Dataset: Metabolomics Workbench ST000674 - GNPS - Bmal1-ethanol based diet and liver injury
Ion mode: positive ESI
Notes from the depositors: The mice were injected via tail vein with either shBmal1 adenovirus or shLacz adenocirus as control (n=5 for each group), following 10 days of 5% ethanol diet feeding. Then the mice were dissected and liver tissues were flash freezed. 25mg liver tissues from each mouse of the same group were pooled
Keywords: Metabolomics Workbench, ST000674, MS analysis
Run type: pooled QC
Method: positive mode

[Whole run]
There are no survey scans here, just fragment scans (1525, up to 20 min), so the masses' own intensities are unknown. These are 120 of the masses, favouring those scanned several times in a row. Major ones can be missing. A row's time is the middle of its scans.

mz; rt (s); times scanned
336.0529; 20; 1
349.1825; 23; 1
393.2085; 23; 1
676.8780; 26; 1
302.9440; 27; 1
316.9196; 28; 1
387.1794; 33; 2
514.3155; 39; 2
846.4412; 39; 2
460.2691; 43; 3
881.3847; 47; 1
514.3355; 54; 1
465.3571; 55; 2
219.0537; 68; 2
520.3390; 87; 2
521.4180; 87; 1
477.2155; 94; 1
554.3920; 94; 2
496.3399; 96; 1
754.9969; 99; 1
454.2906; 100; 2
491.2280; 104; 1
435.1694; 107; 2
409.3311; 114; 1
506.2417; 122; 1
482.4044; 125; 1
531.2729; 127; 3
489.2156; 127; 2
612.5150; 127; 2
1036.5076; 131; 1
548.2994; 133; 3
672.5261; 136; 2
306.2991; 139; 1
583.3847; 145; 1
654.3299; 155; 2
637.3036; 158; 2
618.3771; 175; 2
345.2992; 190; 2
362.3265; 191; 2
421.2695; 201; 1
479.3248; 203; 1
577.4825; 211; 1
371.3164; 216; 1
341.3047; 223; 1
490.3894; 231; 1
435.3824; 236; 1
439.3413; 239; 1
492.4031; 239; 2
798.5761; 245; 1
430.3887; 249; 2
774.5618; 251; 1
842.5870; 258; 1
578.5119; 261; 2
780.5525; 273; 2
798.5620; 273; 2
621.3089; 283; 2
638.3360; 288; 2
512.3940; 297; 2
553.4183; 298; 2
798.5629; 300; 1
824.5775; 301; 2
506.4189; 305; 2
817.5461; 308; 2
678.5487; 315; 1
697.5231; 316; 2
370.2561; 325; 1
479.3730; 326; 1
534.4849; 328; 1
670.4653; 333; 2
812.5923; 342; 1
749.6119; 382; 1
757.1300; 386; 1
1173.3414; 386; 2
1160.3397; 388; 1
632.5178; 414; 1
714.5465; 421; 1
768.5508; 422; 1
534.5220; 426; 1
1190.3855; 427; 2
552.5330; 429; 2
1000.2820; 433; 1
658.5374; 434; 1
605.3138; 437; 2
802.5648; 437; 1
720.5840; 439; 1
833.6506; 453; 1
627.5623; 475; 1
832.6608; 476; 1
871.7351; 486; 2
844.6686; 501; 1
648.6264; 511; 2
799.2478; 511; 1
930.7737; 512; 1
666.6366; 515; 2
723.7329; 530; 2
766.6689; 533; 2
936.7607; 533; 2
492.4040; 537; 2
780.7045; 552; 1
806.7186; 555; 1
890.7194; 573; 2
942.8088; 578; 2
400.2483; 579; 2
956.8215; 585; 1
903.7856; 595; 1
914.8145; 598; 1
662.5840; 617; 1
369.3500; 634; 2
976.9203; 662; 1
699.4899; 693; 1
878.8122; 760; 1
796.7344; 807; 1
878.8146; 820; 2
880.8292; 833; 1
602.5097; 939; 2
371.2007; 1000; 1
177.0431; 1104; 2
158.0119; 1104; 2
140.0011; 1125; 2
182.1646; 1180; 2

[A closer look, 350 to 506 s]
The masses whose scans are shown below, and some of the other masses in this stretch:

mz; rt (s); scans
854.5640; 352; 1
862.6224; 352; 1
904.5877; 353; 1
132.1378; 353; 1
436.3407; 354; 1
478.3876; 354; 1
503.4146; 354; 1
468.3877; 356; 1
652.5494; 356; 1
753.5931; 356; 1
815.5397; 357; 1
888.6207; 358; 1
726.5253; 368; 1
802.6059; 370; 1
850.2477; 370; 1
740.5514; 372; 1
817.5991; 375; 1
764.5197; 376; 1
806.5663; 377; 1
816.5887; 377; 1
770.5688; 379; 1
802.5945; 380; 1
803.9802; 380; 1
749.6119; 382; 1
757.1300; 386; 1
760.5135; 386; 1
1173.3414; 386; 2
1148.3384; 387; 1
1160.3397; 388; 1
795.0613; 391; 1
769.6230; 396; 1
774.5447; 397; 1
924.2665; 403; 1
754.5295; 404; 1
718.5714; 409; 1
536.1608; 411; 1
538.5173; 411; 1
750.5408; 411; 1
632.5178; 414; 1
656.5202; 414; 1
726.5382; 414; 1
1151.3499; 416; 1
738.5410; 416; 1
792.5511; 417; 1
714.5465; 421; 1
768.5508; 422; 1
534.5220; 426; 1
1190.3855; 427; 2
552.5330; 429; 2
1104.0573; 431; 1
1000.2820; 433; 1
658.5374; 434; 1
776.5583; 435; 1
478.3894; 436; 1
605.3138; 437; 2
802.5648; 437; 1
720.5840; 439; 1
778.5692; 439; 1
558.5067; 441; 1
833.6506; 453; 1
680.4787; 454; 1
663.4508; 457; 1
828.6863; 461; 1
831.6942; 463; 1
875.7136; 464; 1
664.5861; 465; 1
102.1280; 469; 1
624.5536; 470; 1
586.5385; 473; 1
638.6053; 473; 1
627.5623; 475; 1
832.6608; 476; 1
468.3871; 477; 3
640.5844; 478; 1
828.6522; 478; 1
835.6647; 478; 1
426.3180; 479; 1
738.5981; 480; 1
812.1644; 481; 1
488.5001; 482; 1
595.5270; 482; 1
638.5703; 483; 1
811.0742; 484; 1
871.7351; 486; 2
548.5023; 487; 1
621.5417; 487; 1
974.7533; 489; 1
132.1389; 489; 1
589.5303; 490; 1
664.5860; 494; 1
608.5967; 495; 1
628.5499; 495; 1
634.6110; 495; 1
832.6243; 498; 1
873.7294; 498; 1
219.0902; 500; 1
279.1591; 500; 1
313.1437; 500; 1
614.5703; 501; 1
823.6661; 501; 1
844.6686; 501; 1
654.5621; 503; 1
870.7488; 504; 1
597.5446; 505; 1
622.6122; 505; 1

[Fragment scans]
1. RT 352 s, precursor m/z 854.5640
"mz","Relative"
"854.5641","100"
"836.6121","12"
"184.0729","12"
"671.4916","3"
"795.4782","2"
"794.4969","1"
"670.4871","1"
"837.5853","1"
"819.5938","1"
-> Level 3: PC 42:10 | C50H80NO8P | [M+H]+. Sum composition; the individual chains are not resolved.
Peak assignments:
184.0729 C5H15NO4P+
854.5641 C50H81NO8P+ (precursor)

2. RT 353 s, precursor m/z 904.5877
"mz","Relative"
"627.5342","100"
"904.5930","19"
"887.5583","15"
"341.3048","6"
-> Ion C47H87NO13P+, likely [M+NH4]+ of C47H83O13P; structure open. Likely class: Glycerophospholipids.
Peak assignments:
341.3048 C21H41O3+
627.5342 C41H71O4+
904.5930 C47H87NO13P+ (precursor)

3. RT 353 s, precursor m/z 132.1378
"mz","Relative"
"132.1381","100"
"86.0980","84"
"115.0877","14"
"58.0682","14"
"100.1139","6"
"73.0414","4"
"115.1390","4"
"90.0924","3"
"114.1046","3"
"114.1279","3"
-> Composition C7H18NO+; not identified further. A better scan would help confirm this. Some main peaks are unassigned, so the spectrum may be mixed.

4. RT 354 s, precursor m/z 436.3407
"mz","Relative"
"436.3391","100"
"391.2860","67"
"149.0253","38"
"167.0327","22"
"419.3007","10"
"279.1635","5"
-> Ion C26H46NO4+, likely [M+NH4]+ of C26H42O4; structure open.

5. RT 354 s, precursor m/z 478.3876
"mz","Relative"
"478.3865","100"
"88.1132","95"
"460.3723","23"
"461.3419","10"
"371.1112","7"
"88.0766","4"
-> Tentative composition C29H52NO4+. Likely class: Steroids and steroid derivatives.
Peak assignments:
88.0766 C4H10NO+
88.1132 C5H14N+
478.3865 C29H52NO4+ (precursor)

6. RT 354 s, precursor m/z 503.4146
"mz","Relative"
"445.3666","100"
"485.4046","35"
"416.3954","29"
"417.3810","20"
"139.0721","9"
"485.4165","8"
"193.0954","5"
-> Mass differences fit H2O to 485.4046. Candidate ion formulas, none certain: C26H55N4O5+, score 0.79. Top candidate: [M+H]+ of C26H54N4O5. Under C26H55N4O5+: fragments: 485.4046 C26H53N4O4+, 445.3666 C24H49N2O5+, 417.3810 C22H49N4O3+, 139.0721 C3H11N2O4+. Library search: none.

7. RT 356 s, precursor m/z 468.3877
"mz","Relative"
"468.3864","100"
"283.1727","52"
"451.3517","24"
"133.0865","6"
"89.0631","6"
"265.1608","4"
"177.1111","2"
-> Composition C24H54NO7+; not identified further. A better scan would help confirm this.

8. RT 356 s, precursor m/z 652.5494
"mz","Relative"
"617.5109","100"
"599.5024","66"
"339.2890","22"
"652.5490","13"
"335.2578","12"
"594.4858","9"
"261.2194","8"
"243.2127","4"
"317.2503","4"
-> Tentative composition C39H74NO6+.
Peak assignments:
243.2127 C18H27+
335.2578 C21H35O3+
339.2890 C21H39O3+
599.5024 C39H67O4+ (2 H2O + NH3 lost)
617.5109 C39H69O5+ (H2O + NH3 lost)
652.5490 C39H74NO6+ (precursor)

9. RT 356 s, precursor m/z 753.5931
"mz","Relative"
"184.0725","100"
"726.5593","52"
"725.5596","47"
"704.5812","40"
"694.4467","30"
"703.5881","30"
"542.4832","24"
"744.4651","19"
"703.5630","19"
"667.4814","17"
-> A weak lead: SM 38:4;O2, C43H81N2O6P, [M+H]+.

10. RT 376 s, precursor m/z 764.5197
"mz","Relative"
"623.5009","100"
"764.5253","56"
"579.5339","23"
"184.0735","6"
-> Composition C43H75NO8P+; not identified further.

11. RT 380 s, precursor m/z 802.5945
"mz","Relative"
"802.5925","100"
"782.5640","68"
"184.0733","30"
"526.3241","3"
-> Tentative composition C44H85NO9P+. A better scan would help confirm this.

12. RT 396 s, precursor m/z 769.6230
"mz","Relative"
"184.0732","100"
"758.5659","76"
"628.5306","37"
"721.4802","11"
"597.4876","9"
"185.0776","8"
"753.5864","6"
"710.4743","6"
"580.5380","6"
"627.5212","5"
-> Tentative composition C44H86N2O6P+.
Peak assignments:
184.0732 C5H15NO4P+
627.5212 C36H72N2O4P+
753.5864 C43H82N2O6P+ (CH4 lost)

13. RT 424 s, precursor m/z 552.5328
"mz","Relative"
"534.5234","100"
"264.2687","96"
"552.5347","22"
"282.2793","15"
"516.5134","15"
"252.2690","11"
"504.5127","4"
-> ceramide; Cer 18:1;O2/17:0; C35H69NO3; [M+H]+.
Peak assignments:
252.2690 C17H34N+
264.2687 C18H34N+
282.2793 C18H36NO+
504.5127 C34H66NO+ (CH4O2 lost)
516.5134 C35H66NO+ (2 H2O lost)
534.5234 C35H68NO2+ (H2O lost)
552.5347 C35H70NO3+ (precursor)

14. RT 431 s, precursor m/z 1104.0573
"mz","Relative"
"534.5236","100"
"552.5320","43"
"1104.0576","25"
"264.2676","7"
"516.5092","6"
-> Comes out with scan 13, and together they fit one molecule, C35H69NO3, as [M+H]+ there and [2M+H]+ here. So this ion is probably C70H139N2O6+.

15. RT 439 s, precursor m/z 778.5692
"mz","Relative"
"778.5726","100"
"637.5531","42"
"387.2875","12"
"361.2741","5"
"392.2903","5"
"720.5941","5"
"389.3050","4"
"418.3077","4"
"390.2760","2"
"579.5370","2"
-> Composition C45H81NO7P+; not identified further.

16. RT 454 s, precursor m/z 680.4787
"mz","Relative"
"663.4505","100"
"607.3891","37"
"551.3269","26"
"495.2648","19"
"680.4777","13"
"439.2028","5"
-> Likely Tris(2,4-di-tert-butylphenyl)phosphate, CC(C)(C)c1ccc(OP(=O)(Oc2ccc(C(C)(C)C)cc2C(C)(C)C)Oc2ccc(C(C)(C)C)cc2C(C)(C)C)c(C(C)(C)C)c1 or a close isomer (C42H63O4P, [M+NH4]+). Likely class: Organic phosphoric acids and derivatives.
Peak assignments:
439.2028 C26H32O4P+
495.2648 C30H40O4P+
551.3269 C34H48O4P+
607.3891 C38H56O4P+ (C4H11N lost)
663.4505 C42H64O4P+ (NH3 lost)
680.4777 C42H67NO4P+ (precursor)
Candidates for C42H63O4P [M+NH4]+, with the chance of each:
Tris(2,4-di-tert-butylphenyl)phosphate, CC(C)(C)c1ccc(OP(=O)(Oc2ccc(C(C)(C)C)cc2C(C)(C)C)Oc2ccc(C(C)(C)C)cc2C(C)(C)C)c(C(C)(C)C)c1, p=44%
tris(3,5-ditert-butylphenyl) phosphate, CC(C)(C)c1cc(OP(=O)(Oc2cc(C(C)(C)C)cc(C(C)(C)C)c2)Oc2cc(C(C)(C)C)cc(C(C)(C)C)c2)cc(C(C)(C)C)c1, p=4%
none of these, p=52%

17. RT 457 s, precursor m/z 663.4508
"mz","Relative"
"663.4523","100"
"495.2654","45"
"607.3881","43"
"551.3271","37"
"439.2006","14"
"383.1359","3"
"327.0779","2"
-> Comes out with scan 16, and the two masses fit one molecule, C42H63O4P, as [M+NH4]+ there and [M+H]+ here. C42H63O4P, seen as [M+H]+. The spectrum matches Tris(2,4-di-tert-butylphenyl)phosphate, CC(C)(C)c1ccc(OP(=O)(Oc2ccc(C(C)(C)C)cc2C(C)(C)C)Oc2ccc(C(C)(C)C)cc2C(C)(C)C)c(C(C)(C)C)c1 (MSI level 2). Compound class: Organic phosphoric acids and derivatives.
Peak assignments:
439.2006 C26H32O4P+
495.2654 C30H40O4P+
551.3271 C34H48O4P+
607.3881 C38H56O4P+ (C4H8 lost)
663.4523 C42H64O4P+ (precursor)

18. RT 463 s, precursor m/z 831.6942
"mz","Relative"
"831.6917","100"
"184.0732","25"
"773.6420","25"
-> A weak lead: SM 42:1;O3, C47H95N2O7P, [M+H]+. A better scan would help confirm this.
Peak assignments:
184.0732 C5H15NO4P+
773.6420 C45H90O7P+ (C2H6N2 lost)
831.6917 C47H96N2O7P+ (precursor)

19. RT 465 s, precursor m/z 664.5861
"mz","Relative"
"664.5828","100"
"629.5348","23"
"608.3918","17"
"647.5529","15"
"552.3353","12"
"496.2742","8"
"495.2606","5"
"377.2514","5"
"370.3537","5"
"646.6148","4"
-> Composition C41H78NO5+; not identified further.

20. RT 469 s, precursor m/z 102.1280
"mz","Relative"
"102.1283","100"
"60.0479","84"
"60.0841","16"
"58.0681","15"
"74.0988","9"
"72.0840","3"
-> Tentative composition C6H16N+. Some main peaks are unassigned, so the spectrum may be mixed.

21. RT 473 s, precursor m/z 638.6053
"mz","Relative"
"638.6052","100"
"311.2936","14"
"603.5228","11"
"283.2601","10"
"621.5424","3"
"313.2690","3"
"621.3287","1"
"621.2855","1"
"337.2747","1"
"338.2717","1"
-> Tentative composition C40H80NO4+. A better scan would help confirm this.

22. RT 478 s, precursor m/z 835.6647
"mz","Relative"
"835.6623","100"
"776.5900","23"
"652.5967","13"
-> Ion C47H93N2NaO6P+, likely [M+Na]+ of C47H93N2O6P; structure open.
Peak assignments:
776.5900 C44H84NNaO6P+ (C3H9N lost)
835.6623 C47H93N2NaO6P+ (precursor)

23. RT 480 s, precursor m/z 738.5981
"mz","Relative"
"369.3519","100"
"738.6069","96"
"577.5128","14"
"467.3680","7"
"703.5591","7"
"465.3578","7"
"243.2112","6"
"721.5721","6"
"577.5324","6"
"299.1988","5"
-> Tentative composition C47H80NO5+. Likely class: Steroids and steroid derivatives.
Peak assignments:
243.2112 C18H27+
299.1988 C20H27O2+
369.3519 C27H45+
465.3578 C28H49O5+
577.5324 C41H69O+
738.6069 C47H80NO5+ (precursor)

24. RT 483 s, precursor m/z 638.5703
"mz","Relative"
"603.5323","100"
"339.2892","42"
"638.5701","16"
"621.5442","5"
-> [M+NH4]+ of DG 18:1_18:1, C39H72O5 (rule-based lipid annotation).
Peak assignments:
339.2892 C21H39O3+
603.5323 C39H71O4+ (H2O + NH3 lost)
621.5442 C39H73O5+ (NH3 lost)
638.5701 C39H76NO5+ (precursor)

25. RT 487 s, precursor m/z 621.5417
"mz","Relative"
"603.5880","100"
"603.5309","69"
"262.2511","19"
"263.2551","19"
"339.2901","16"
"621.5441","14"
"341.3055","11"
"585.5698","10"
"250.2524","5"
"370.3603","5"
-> Appears at about the same time as scan 24, and together they fit one molecule, C39H72O5, as [M+NH4]+ there and [M+H]+ here. So this ion is probably C39H73O5+.

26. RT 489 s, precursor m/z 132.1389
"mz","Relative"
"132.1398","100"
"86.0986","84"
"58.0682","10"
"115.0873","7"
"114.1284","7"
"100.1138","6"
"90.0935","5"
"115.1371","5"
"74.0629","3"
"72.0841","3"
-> Tentative composition C7H18NO+. The call may need more than this one scan.

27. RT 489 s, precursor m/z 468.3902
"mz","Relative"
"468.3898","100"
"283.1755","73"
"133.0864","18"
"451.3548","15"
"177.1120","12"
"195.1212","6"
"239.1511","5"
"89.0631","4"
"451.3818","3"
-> [M+NH4]+ of C24H50O7; a weak lead is Hexaethylene glycol monododecyl ether, CCCCCCCCCCCCOCCOCCOCCOCCOCCOCCO or something close to it. Likely class: Organooxygen compounds.
Peak assignments:
283.1755 C12H27O7+
468.3898 C24H54NO7+ (precursor)
Candidates for C24H50O7 [M+NH4]+, with the chance of each:
Hexaethylene glycol monododecyl ether, CCCCCCCCCCCCOCCOCCOCCOCCOCCOCCO, p=27%
CCCCCCCCCCC(C)OCCOCCOCCOCCOCCOCCO (in silico), p=4%
CCCCCCCC(CCCC)OCCOCCOCCOCCOCCOCCO, p=3%
none of these, p=66%

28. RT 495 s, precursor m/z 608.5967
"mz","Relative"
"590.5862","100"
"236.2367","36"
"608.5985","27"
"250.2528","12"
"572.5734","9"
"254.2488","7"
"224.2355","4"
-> A weak lead: Cer 39:1;O2, C39H77NO3, [M+H]+.
Peak assignments:
236.2367 C16H30N+
250.2528 C17H32N+
254.2488 C16H32NO+
572.5734 C39H74NO+ (2 H2O lost)
590.5862 C39H76NO2+ (H2O lost)
608.5985 C39H78NO3+ (precursor)

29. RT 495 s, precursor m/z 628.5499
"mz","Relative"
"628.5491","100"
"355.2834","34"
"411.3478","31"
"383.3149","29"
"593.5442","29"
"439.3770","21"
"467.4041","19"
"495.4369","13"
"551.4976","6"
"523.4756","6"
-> triacylglycerol; TG 34:0; C37H70O6; [M+NH4]+.
Peak assignments:
355.2834 C21H39O4+
383.3149 C23H43O4+
411.3478 C25H47O4+
439.3770 C27H51O4+
628.5491 C37H74NO6+ (precursor)

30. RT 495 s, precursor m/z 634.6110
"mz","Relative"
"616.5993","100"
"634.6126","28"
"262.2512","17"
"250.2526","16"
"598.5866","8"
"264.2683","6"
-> Ion C41H80NO3+, likely [M+H]+ of C41H79NO3; structure open.
Peak assignments:
250.2526 C17H32N+
264.2683 C18H34N+
616.5993 C41H78NO2+ (H2O lost)
634.6126 C41H80NO3+ (precursor)

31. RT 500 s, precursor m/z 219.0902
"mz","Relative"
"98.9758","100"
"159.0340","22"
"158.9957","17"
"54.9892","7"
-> Reads as metal adduct ion.

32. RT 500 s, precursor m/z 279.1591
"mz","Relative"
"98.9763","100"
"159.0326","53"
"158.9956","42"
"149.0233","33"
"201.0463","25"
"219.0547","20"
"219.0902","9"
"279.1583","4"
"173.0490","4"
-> Likely calcium adduct ion: CaC10H27N2O4+.

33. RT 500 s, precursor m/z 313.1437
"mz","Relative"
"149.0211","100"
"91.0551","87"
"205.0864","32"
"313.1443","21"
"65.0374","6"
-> Composition C19H21O4+; not identified further. Likely class: Benzene and substituted derivatives.
Peak assignments:
91.0551 C7H7+
205.0864 C12H13O3+
313.1443 C19H21O4+ (precursor)

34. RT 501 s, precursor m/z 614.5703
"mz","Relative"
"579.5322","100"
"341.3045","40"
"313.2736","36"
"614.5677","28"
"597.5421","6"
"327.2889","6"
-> DG 16:0_18:0, C37H72O5, [M+NH4]+; diacylglycerol by its class-specific fragments.
Peak assignments:
313.2736 C19H37O3+
327.2889 C20H39O3+
341.3045 C21H41O3+
579.5322 C37H71O4+ (H2O + NH3 lost)
597.5421 C37H73O5+ (NH3 lost)
614.5677 C37H76NO5+ (precursor)

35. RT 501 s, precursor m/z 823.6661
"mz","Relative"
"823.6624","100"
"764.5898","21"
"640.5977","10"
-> Lipid SM 41:1;O2 (C46H93N2O6P, [M+Na]+); chains and positions are not fixed.
Peak assignments:
764.5898 C43H84NNaO6P+ (C3H9N lost)
823.6624 C46H93N2NaO6P+ (precursor)

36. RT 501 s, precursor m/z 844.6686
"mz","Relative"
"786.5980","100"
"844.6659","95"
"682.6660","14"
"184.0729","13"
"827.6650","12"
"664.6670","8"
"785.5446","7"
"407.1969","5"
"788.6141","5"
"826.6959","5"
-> A weak lead: PC 40:2, C48H92NO8P, [M+H]+. What was isolated is the M+2 isotope of that ion.

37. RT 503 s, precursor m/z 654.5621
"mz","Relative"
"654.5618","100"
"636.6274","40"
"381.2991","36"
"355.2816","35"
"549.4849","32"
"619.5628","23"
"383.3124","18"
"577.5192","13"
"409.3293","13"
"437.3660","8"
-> [M+NH4]+ of TG 36:1, C39H72O6 (rule-based lipid annotation). Only the total of carbons and double bonds is known.
Peak assignments:
381.2991 C23H41O4+
409.3293 C25H45O4+
437.3660 C27H49O4+
549.4849 C35H65O4+
577.5192 C37H69O4+ (C2H7NO2 lost)
654.5618 C39H76NO6+ (precursor)

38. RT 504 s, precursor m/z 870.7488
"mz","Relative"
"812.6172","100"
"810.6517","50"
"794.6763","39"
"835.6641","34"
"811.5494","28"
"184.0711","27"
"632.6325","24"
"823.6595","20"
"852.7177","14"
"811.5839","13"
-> Tentative composition C55H100NO6+.

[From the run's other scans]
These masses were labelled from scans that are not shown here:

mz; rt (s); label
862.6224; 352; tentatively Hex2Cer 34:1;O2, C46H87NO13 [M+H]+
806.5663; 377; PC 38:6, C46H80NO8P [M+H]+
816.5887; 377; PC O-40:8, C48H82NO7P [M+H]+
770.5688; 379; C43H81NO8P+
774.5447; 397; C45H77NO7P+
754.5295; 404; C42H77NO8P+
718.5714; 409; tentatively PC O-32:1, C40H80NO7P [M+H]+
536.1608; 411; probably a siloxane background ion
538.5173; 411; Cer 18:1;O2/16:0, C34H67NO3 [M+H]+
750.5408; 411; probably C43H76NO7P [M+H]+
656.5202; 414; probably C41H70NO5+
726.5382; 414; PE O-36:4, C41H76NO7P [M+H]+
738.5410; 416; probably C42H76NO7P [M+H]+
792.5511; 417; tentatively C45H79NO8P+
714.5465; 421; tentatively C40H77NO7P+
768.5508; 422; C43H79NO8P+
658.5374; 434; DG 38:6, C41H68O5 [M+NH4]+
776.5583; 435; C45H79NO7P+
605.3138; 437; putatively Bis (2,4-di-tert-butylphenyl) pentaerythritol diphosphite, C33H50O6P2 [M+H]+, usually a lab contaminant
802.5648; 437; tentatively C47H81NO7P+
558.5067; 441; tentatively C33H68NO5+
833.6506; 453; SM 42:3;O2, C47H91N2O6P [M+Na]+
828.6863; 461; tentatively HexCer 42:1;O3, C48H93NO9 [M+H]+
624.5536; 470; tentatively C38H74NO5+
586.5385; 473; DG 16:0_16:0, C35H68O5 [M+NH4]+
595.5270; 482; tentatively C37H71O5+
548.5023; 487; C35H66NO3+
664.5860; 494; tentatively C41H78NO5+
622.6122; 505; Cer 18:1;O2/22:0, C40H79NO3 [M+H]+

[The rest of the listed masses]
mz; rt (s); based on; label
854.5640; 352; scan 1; PC 42:10, C50H80NO8P [M+H]+
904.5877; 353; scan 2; probably C47H83O13P [M+NH4]+
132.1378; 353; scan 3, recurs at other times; probably C7H18NO+ (the spectrum may be mixed) (perhaps background, or a peak's tail)
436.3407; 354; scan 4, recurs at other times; probably C26H42O4 [M+NH4]+ (perhaps background, or a peak's tail)
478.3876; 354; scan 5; tentatively C29H52NO4+
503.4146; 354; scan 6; no label
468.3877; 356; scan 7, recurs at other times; probably C24H54NO7+ (perhaps background, or a peak's tail)
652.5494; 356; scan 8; tentatively C39H74NO6+
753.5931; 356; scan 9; tentatively SM 38:4;O2, C43H81N2O6P [M+H]+
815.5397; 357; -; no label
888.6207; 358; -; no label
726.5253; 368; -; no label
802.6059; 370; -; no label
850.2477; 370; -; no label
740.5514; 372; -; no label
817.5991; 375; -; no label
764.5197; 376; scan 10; probably C43H75NO8P+
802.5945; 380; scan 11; tentatively C44H85NO9P+
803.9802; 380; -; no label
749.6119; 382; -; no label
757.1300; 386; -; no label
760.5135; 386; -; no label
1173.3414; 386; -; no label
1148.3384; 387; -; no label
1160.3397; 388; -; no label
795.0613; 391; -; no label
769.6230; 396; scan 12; tentatively C44H86N2O6P+
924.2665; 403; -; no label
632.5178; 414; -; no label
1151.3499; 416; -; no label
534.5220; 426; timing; probably [M+H-H2O]+ of the molecule that gives 552.5330 (Cer 18:1;O2/17:0)
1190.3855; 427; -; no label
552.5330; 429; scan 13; Cer 18:1;O2/17:0, C35H69NO3 [M+H]+
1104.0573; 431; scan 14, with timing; probably [2M+H]+ of the molecule that gives 552.5330 (Cer 18:1;O2/17:0)
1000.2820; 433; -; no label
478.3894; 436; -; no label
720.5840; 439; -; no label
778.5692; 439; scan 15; probably C45H81NO7P+
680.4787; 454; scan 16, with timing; probably [M+NH4]+ of the molecule that gives 663.4508 (putatively Tris(2,4-di-tert-butylphenyl)phosphate), usually a lab contaminant
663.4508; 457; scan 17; putatively Tris(2,4-di-tert-butylphenyl)phosphate, C42H63O4P [M+H]+, usually a lab contaminant
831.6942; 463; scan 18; tentatively SM 42:1;O3, C47H95N2O7P [M+H]+
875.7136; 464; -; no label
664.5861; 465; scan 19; probably C41H78NO5+
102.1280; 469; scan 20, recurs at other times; tentatively C6H16N+ (the spectrum may be mixed) (perhaps background, or a peak's tail)
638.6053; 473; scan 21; tentatively C40H80NO4+
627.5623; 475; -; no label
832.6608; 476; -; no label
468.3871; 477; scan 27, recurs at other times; tentatively Hexaethylene glycol monododecyl ether or an isomer, C24H50O7 [M+NH4]+, usually a lab contaminant (perhaps background, or a peak's tail)
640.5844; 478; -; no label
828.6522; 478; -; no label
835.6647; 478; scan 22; probably C47H93N2O6P [M+Na]+
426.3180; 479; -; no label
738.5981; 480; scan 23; tentatively C47H80NO5+
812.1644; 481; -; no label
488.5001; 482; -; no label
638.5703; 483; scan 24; DG 18:1_18:1, C39H72O5 [M+NH4]+
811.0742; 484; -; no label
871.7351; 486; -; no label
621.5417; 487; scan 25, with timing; probably [M+H]+ of the molecule that gives 638.5703 (DG 18:1_18:1)
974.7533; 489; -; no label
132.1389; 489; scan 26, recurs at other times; tentatively C7H18NO+ (perhaps background, or a peak's tail)
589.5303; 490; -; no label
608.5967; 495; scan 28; tentatively Cer 39:1;O2, C39H77NO3 [M+H]+
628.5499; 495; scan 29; TG 34:0, C37H70O6 [M+NH4]+
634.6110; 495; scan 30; probably C41H79NO3 [M+H]+
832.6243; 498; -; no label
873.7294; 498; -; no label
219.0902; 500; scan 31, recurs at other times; probably a metal adduct ion (perhaps background, or a peak's tail)
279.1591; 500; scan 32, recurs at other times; probably a calcium adduct ion (perhaps background, or a peak's tail)
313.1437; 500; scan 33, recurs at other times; C19H21O4+ (perhaps background, or a peak's tail)
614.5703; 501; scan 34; DG 16:0_18:0, C37H72O5 [M+NH4]+
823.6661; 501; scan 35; SM 41:1;O2, C46H93N2O6P [M+Na]+
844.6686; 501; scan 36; perhaps an isotope peak of C48H93NO8P+
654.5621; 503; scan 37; TG 36:1, C39H72O6 [M+NH4]+
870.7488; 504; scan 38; tentatively C55H100NO6+
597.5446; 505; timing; probably [M+H]+ of the molecule that gives 614.5703 (DG 16:0_18:0)

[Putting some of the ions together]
- At 429 s, 3 masses probably come from one molecule, Cer 18:1;O2/17:0 (C35H69NO3): 552.5330 [M+H]+, 534.5220 [M+H-H2O]+ and 1104.0573 [2M+H]+.
- At 457 s, 2 masses probably come from one molecule, putatively Tris(2,4-di-tert-butylphenyl)phosphate (C42H63O4P), usually a lab contaminant: 663.4508 [M+H]+ and 680.4787 [M+NH4]+.
- At 483 s, 2 masses probably come from one molecule, DG 18:1_18:1 (C39H72O5): 638.5703 [M+NH4]+ and 621.5417 [M+H]+.
- At 501 s, 2 masses probably come from one molecule, DG 16:0_18:0 (C37H72O5): 614.5703 [M+NH4]+ and 597.5446 [M+H]+.